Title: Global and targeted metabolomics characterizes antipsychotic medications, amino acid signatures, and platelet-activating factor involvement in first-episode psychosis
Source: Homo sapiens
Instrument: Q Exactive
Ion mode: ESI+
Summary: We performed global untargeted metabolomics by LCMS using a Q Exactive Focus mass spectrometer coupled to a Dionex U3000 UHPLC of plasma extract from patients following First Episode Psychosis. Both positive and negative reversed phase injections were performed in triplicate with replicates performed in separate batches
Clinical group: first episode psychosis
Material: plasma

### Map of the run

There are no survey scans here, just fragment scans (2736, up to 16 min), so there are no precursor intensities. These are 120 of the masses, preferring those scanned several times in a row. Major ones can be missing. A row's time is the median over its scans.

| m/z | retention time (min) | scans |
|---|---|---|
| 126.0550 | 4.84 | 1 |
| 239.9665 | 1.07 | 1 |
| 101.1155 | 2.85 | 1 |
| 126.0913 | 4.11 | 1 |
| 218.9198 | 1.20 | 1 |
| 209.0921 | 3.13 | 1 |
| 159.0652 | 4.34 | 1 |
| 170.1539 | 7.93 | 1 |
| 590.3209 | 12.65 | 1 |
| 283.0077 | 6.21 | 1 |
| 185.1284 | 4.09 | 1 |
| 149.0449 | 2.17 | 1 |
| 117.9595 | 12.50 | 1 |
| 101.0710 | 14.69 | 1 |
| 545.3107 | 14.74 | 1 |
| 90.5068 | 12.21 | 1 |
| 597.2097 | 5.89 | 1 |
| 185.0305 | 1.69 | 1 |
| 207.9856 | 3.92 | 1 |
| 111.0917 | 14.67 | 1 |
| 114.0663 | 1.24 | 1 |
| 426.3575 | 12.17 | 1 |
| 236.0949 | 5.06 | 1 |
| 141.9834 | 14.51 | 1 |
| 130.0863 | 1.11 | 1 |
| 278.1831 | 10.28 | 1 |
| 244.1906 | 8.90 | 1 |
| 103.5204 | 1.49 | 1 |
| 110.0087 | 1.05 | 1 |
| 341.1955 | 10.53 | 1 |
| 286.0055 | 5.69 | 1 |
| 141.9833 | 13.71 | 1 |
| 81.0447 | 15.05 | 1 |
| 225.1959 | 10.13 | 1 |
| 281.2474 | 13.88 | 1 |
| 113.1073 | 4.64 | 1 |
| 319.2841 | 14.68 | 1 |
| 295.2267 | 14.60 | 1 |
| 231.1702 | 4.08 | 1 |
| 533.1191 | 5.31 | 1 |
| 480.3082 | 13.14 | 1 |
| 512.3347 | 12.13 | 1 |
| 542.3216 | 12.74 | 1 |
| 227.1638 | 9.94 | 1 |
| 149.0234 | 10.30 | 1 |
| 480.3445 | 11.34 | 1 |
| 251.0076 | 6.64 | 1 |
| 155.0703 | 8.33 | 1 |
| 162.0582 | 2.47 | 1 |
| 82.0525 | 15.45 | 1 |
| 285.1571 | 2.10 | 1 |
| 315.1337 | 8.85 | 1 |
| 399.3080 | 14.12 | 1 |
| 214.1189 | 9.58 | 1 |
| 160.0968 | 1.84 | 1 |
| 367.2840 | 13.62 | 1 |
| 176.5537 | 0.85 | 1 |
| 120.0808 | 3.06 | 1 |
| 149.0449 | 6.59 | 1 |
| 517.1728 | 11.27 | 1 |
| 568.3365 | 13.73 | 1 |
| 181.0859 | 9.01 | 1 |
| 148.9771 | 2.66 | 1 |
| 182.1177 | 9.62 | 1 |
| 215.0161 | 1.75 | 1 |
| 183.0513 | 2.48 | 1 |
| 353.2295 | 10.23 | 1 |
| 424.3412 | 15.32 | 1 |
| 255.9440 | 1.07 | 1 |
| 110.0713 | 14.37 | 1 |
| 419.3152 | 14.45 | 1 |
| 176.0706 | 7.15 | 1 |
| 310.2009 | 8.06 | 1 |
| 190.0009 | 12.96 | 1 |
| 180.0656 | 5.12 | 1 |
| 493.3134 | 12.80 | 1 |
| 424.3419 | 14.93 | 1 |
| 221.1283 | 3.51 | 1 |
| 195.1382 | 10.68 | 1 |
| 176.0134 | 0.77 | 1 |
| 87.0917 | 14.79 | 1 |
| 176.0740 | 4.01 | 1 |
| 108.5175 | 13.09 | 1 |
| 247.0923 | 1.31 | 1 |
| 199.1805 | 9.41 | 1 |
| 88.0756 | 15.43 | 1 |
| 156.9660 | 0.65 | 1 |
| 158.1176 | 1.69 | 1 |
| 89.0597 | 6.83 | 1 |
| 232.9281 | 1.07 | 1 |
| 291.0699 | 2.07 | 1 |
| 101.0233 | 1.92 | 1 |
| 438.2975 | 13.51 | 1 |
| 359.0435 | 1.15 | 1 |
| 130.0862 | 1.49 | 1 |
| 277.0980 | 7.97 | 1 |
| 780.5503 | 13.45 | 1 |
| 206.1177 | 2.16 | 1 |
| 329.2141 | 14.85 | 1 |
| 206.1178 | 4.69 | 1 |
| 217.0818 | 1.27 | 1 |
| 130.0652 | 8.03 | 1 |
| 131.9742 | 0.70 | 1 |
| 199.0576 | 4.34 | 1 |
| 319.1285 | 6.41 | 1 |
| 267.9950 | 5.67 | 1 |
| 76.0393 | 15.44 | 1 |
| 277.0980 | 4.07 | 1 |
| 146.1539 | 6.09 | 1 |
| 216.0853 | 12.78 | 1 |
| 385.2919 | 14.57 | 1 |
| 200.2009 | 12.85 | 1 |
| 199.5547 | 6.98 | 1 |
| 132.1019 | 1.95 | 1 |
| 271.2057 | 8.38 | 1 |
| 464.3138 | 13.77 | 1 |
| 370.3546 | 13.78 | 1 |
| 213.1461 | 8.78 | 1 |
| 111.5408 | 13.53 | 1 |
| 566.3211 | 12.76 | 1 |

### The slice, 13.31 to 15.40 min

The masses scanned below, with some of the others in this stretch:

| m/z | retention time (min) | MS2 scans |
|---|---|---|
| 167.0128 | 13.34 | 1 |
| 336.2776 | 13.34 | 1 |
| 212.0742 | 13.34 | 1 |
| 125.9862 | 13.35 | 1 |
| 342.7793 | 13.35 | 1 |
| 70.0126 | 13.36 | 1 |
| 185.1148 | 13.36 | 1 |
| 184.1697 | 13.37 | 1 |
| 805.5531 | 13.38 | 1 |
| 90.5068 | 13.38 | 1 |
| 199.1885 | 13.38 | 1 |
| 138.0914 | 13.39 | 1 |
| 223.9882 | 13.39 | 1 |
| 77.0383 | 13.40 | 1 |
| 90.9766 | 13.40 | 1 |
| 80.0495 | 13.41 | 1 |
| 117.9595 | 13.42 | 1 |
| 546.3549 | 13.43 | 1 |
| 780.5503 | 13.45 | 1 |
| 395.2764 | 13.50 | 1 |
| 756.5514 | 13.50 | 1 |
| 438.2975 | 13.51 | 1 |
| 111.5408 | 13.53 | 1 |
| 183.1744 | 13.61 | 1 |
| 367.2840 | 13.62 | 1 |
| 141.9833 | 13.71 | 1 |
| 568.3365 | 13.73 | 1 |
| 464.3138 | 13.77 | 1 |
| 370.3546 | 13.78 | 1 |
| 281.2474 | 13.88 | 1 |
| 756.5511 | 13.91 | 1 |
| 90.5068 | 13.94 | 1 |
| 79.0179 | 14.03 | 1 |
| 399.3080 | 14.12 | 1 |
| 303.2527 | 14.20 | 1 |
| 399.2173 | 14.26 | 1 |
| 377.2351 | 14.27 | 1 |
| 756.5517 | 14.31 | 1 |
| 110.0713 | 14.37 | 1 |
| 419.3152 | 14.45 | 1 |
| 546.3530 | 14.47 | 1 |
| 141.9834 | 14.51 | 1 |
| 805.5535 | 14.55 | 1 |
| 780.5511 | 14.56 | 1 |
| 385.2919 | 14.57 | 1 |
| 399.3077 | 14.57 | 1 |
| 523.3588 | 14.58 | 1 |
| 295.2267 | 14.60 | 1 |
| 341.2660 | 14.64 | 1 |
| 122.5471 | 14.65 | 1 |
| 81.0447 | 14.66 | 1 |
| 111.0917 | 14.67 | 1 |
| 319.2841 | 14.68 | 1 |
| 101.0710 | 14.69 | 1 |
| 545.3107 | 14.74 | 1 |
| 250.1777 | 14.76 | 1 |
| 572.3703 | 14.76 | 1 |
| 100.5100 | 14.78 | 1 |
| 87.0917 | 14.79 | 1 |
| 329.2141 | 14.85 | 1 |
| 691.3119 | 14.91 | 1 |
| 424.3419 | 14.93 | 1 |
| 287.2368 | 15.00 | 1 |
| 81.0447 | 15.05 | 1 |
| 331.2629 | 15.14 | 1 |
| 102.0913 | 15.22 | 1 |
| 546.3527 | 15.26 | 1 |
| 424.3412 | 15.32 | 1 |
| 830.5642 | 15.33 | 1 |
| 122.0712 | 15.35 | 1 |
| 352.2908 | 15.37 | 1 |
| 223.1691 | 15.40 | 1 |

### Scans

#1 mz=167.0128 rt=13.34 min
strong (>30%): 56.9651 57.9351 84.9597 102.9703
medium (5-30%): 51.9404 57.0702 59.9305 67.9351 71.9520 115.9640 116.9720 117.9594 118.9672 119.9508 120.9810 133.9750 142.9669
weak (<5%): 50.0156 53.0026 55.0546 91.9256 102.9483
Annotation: Reads as inorganic or metal-containing ion.

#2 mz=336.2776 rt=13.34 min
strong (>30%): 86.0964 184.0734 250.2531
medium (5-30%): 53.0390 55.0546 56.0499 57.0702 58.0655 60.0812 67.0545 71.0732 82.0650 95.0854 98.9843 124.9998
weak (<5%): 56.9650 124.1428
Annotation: Fragments with one fitting formula: 95.0854 C7H11+, 86.0964 C5H12N+, 82.0650 C5H8N+, 67.0545 C5H7+, 60.0812 C3H10N+, 58.0655 C3H8N+, 57.0702 C4H9+, 56.0499 C3H6N+, 55.0546 C4H7+, 53.0390 C4H5+.

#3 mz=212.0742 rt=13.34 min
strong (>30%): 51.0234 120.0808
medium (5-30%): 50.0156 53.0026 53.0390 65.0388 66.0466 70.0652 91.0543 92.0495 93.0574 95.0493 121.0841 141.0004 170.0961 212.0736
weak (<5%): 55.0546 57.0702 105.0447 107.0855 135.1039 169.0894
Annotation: Tentatively 1-(benzenesulfonyl)pyrrolidine, O=S(=O)(c1ccccc1)N1CCCC1 (C10H13NO2S, [M+H]+). The call may need more than this one scan.
Possible structures for C10H13NO2S [M+H]+ (probability):
- 1-(benzenesulfonyl)pyrrolidine, O=S(=O)(c1ccccc1)N1CCCC1: 51%
- something else: 49%
Peaks:
- 212.0736 C10H14NO2S+ precursor
- 141.0004 C6H5O2S+ (C4H9N lost)
- 120.0808 C8H10N+ (C2H4O2S lost)
- 95.0493 C6H7O+
- 93.0574 C6H7N+•
- 92.0495 C6H6N+
- 91.0543 C7H7+
- 70.0652 C4H8N+
- 65.0388 C5H5+
- 53.0390 C4H5+
- 53.0026 C3HO+
- 51.0234 C4H3+
- 50.0156 C4H2+•

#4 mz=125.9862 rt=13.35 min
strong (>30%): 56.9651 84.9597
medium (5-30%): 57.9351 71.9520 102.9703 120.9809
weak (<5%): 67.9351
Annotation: Reads as inorganic or metal-containing ion.

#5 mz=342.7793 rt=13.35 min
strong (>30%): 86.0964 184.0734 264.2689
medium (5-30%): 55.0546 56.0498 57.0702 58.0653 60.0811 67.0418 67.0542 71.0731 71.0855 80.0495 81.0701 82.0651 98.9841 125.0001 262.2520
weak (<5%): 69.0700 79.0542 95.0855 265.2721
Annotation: Fragments with one fitting formula: 86.0964 C5H12N+, 82.0651 C5H8N+, 81.0701 C6H9+, 80.0495 C5H6N+, 71.0855 C5H11+, 67.0542 C5H7+, 60.0811 C3H10N+, 58.0653 C3H8N+, 57.0702 C4H9+, 56.0498 C3H6N+, 55.0546 C4H7+.

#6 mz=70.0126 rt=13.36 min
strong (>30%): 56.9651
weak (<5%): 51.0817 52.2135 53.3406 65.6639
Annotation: Reads as inorganic or metal-containing ion. A better scan would help confirm this.

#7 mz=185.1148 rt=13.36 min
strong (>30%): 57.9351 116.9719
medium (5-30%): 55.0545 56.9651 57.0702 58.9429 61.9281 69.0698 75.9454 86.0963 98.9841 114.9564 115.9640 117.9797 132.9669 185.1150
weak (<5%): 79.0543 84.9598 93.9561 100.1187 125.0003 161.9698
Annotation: Fragments with one fitting formula: 57.0702 C4H9+.

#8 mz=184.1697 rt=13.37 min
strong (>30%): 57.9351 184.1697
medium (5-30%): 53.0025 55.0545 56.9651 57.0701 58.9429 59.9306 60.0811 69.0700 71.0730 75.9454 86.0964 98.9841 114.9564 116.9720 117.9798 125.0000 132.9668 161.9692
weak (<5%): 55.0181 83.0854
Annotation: Ion formula probably C11H22NO+.

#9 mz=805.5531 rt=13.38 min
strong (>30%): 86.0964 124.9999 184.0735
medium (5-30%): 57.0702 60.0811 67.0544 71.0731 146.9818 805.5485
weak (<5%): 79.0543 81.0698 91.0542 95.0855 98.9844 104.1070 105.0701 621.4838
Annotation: Fragments with one fitting formula: 86.0964 C5H12N+, 67.0544 C5H7+, 60.0811 C3H10N+, 57.0702 C4H9+.

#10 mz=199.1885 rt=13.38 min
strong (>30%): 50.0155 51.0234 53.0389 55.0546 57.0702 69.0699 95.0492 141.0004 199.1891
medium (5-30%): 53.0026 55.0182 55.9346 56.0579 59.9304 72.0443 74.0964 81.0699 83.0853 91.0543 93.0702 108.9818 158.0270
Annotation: C12H24NO+; most likely C12H23NO as [M+H]+. No structure assigned. The selected precursor is its M+1 isotope peak.

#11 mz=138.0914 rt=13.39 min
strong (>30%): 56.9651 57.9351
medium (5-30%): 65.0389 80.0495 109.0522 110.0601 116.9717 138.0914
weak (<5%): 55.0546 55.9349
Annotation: Composition C8H12NO+; not identified further. Much of the strong signal is not assigned to this ion.

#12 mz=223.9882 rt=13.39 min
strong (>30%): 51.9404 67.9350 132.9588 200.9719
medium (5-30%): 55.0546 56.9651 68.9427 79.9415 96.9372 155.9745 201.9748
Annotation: Reads as inorganic or metal-containing ion.

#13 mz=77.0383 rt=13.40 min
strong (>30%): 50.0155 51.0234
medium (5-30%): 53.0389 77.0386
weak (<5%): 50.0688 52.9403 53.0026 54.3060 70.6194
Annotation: Ion formula probably C6H5+.
Possible structures for C6H6O [M+H-H2O]+ (probability):
- Phenol, Oc1ccccc1: 39%
- something else: 61%
Peaks:
- 77.0386 C6H5+ precursor
- 51.0234 C4H3+ (C2H2 lost)
- 50.0155 C4H2+•

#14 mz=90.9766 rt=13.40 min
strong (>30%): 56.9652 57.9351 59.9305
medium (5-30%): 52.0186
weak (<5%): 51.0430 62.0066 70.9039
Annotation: Reads as salt cluster ion.

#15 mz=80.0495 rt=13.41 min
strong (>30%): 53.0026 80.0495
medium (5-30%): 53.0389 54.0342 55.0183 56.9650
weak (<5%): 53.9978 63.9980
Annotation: Composition C5H6N+; not identified further. A better scan would help confirm this. Much of the strong signal is not assigned to this ion.

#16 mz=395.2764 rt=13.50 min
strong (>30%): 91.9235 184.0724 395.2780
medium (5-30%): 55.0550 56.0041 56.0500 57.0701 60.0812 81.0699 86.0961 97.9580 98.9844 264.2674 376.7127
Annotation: Fragments with one fitting formula: 86.0961 C5H12N+, 81.0699 C6H9+, 60.0812 C3H10N+, 57.0701 C4H9+, 56.0500 C3H6N+.

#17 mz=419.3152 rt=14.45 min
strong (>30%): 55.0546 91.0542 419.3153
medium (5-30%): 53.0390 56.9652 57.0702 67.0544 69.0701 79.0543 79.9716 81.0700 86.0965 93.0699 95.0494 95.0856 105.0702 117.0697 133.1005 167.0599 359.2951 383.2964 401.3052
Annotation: Precursor loses H2O to 401.3052, C2H4O2 to 359.2951. Fragments with one fitting formula: 133.1005 C10H13+, 117.0697 C9H9+, 105.0702 C8H9+, 95.0856 C7H11+, 95.0494 C6H7O+, 93.0699 C7H9+, 91.0542 C7H7+, 86.0965 C5H12N+, 81.0700 C6H9+, 79.0543 C6H7+, 69.0701 C5H9+, 67.0544 C5H7+, 57.0702 C4H9+, 55.0546 C4H7+, 53.0390 C4H5+. Commonly read as 91.0542 (benzyl or tropylium), 86.0965 (leucine or isoleucine immonium), though other structures fit.

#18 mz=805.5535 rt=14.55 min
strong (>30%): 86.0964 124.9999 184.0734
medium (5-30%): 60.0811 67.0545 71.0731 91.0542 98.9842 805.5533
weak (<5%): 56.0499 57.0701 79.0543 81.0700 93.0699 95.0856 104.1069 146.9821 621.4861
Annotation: Fragments with one fitting formula: 91.0542 C7H7+, 86.0964 C5H12N+, 67.0545 C5H7+, 60.0811 C3H10N+.

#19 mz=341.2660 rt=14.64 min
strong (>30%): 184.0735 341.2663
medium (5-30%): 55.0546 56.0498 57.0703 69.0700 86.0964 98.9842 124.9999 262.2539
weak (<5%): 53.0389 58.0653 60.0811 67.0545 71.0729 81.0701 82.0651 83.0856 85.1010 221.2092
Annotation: Fragments with one fitting formula: 86.0964 C5H12N+, 85.1010 C6H13+, 83.0856 C6H11+, 82.0651 C5H8N+, 81.0701 C6H9+, 69.0700 C5H9+, 67.0545 C5H7+, 60.0811 C3H10N+, 58.0653 C3H8N+, 57.0703 C4H9+, 56.0498 C3H6N+, 55.0546 C4H7+.

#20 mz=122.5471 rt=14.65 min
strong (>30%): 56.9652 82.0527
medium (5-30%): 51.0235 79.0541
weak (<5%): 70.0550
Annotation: Unknown.

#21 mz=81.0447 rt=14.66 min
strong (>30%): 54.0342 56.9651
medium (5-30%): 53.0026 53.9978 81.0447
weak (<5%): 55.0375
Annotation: Tentatively Pyrazine, c1cnccn1 (C4H4N2, [M+H]+).
Possible structures for C4H4N2 [M+H]+ (probability):
- Pyrazine, c1cnccn1: 55%
- something else: 45%
Peaks:
- 81.0447 C4H5N2+ precursor
- 54.0342 C3H4N+ (HCN lost)

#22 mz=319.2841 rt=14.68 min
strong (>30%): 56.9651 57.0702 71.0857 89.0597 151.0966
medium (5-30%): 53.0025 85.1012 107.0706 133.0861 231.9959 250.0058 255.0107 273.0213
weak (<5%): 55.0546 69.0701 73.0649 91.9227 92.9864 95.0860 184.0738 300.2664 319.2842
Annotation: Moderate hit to Triethylene Glycol Monododecyl Ether, CCCCCCCCCCCCOCCOCCOCCO; C18H38O4 as [M+H]+. The formula is firmer than the structure. Chain, branch and double-bond positions are not determined.
Peaks:
- 319.2842 C18H39O4+ precursor
- 151.0966 C6H15O4+
- 107.0706 C4H11O3+
- 85.1012 C6H13+
- 73.0649 C4H9O+
- 71.0857 C5H11+
- 57.0702 C4H9+

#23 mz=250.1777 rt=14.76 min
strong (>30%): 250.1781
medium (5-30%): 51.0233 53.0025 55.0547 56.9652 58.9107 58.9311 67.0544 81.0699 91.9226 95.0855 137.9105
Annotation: C13H25NNaO2+; most likely C13H25NO2 as [M+Na]+. No structure assigned. This ion alone may not settle the call.
Peaks:
- 250.1781 C13H25NNaO2+ precursor
- 95.0855 C7H11+
- 81.0699 C6H9+
- 67.0544 C5H7+
- 55.0547 C4H7+
- 53.0025 C3HO+
- 51.0233 C4H3+

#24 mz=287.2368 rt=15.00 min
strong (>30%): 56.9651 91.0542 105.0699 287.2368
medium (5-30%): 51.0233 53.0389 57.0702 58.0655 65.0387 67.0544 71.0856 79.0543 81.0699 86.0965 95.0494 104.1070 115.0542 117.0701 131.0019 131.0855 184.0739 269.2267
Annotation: Precursor loses H2O to 269.2267. Fragments with one fitting formula: 131.0855 C10H11+, 117.0701 C9H9+, 115.0542 C9H7+, 105.0699 C8H9+, 95.0494 C6H7O+, 91.0542 C7H7+, 86.0965 C5H12N+, 81.0699 C6H9+, 79.0543 C6H7+, 71.0856 C5H11+, 67.0544 C5H7+, 65.0387 C5H5+, 58.0655 C3H8N+, 57.0702 C4H9+, 53.0389 C4H5+, 51.0233 C4H3+. Commonly read as 91.0542 (benzyl or tropylium), though other structures fit.

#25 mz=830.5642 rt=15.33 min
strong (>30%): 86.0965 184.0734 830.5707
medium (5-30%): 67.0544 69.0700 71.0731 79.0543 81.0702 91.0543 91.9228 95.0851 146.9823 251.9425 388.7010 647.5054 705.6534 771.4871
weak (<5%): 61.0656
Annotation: C46H82NNaO8P+; most likely C46H82NO8P as [M+Na]+. No structure assigned. Class: Glycerophospholipids. A better scan would help confirm this.
Peaks:
- 830.5707 C46H82NNaO8P+ precursor
- 647.5054 C43H67O4+
- 146.9823 C2H5NaO4P+
- 95.0851 C7H11+
- 91.0543 C7H7+
- 86.0965 C5H12N+
- 81.0702 C6H9+
- 79.0543 C6H7+
- 69.0700 C5H9+
- 67.0544 C5H7+
- 61.0656 C3H9O+

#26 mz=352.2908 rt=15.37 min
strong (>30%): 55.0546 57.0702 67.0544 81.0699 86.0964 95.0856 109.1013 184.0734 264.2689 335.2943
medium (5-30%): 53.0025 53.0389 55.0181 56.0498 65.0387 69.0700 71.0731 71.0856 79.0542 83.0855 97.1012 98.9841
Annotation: Fragments with one fitting formula: 109.1013 C8H13+, 97.1012 C7H13+, 95.0856 C7H11+, 86.0964 C5H12N+, 83.0855 C6H11+, 81.0699 C6H9+, 79.0542 C6H7+, 71.0856 C5H11+, 69.0700 C5H9+, 67.0544 C5H7+, 65.0387 C5H5+, 57.0702 C4H9+, 56.0498 C3H6N+, 55.0546 C4H7+, 55.0181 C3H3O+, 53.0389 C4H5+.

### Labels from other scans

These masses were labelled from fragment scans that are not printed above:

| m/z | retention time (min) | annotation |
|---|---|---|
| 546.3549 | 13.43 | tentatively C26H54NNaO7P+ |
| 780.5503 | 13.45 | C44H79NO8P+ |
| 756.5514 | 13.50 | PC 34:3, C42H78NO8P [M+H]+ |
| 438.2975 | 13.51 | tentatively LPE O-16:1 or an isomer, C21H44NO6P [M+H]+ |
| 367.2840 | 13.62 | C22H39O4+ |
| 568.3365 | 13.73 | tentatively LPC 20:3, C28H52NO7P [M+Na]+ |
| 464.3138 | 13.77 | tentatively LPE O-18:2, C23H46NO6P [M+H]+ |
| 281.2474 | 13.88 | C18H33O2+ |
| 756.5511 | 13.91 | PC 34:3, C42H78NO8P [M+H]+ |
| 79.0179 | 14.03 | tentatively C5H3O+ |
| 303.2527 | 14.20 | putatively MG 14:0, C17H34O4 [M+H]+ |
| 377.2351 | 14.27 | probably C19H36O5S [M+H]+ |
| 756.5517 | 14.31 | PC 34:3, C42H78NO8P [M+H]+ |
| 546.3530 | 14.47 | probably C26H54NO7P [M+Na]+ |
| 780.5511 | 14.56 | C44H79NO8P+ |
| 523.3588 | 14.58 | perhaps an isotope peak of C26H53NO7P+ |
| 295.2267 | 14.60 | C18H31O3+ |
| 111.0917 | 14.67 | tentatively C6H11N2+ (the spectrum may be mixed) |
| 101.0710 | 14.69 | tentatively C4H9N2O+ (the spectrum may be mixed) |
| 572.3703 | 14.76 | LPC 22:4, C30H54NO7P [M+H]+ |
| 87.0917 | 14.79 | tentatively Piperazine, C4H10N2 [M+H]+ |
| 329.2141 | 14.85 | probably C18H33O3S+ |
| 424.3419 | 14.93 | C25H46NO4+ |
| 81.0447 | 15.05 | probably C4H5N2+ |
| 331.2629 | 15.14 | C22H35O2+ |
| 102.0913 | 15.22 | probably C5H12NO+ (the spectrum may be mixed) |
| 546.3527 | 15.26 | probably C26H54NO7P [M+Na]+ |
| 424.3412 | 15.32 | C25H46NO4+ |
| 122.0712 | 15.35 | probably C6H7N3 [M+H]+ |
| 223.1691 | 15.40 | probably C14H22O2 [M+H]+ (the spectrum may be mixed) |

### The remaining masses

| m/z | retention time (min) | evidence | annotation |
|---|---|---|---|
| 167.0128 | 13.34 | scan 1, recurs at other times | probably an inorganic or metal-containing ion (perhaps background, or a peak's tail) |
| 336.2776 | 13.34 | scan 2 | unknown |
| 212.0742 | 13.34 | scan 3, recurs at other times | tentatively 1-(benzenesulfonyl)pyrrolidine, C10H13NO2S [M+H]+ (perhaps background, or a peak's tail) |
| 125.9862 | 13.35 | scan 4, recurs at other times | probably an inorganic or metal-containing ion (perhaps background, or a peak's tail) |
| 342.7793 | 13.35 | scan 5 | unknown |
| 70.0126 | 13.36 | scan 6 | probably an inorganic or metal-containing ion |
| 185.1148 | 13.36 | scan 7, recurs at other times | unknown (perhaps background, or a peak's tail) |
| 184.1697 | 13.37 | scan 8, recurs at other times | tentatively C11H22NO+ (perhaps background, or a peak's tail) |
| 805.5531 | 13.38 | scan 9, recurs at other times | unknown (perhaps background, or a peak's tail) |
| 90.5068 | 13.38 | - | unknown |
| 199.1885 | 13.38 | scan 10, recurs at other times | perhaps an isotope peak of C12H24NO+ (perhaps background, or a peak's tail) |
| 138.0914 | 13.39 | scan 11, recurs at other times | probably C8H12NO+ (the spectrum may be mixed) (perhaps background, or a peak's tail) |
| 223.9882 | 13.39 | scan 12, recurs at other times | probably an inorganic or metal-containing ion (perhaps background, or a peak's tail) |
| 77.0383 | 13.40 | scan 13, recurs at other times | tentatively C6H5+ (perhaps background, or a peak's tail) |
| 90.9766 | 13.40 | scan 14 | probably a salt cluster ion |
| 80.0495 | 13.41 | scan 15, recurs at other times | probably C5H6N+ (the spectrum may be mixed) (perhaps background, or a peak's tail) |
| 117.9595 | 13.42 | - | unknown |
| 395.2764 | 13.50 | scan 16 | unknown |
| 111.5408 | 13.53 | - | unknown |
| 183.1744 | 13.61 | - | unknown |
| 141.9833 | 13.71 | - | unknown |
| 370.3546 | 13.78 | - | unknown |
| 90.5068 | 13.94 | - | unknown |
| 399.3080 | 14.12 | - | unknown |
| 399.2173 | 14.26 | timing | probably [M+Na]+ of the molecule that gives 377.2351 (C19H36O5S) |
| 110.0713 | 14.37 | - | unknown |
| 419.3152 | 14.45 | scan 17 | unknown |
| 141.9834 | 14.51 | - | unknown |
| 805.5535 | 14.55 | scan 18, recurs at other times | unknown (perhaps background, or a peak's tail) |
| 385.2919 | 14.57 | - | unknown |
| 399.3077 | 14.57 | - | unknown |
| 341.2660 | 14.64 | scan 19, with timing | probably [M+Na]+ of the molecule that gives 319.2841 (tentatively Triethylene Glycol Monododecyl Ether or an isomer), usually a lab contaminant |
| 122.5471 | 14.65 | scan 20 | unknown |
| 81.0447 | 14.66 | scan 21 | tentatively Pyrazine, C4H4N2 [M+H]+ |
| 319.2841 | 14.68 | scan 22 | tentatively Triethylene Glycol Monododecyl Ether or an isomer, C18H38O4 [M+H]+, usually a lab contaminant |
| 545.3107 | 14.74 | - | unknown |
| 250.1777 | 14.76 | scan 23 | probably C13H25NO2 [M+Na]+ |
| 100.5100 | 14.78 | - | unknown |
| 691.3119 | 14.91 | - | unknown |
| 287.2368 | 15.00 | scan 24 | unknown |
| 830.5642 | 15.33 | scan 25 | probably C46H82NO8P [M+Na]+ |
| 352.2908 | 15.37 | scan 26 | unknown |

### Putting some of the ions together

- At 14.27 min, 2 masses probably come from one molecule, C19H36O5S: 377.2351 [M+H]+ and 399.2173 [M+Na]+.
- At 14.68 min, 2 masses probably come from one molecule, tentatively Triethylene Glycol Monododecyl Ether or an isomer (C18H38O4), usually a lab contaminant: 319.2841 [M+H]+ and 341.2660 [M+Na]+.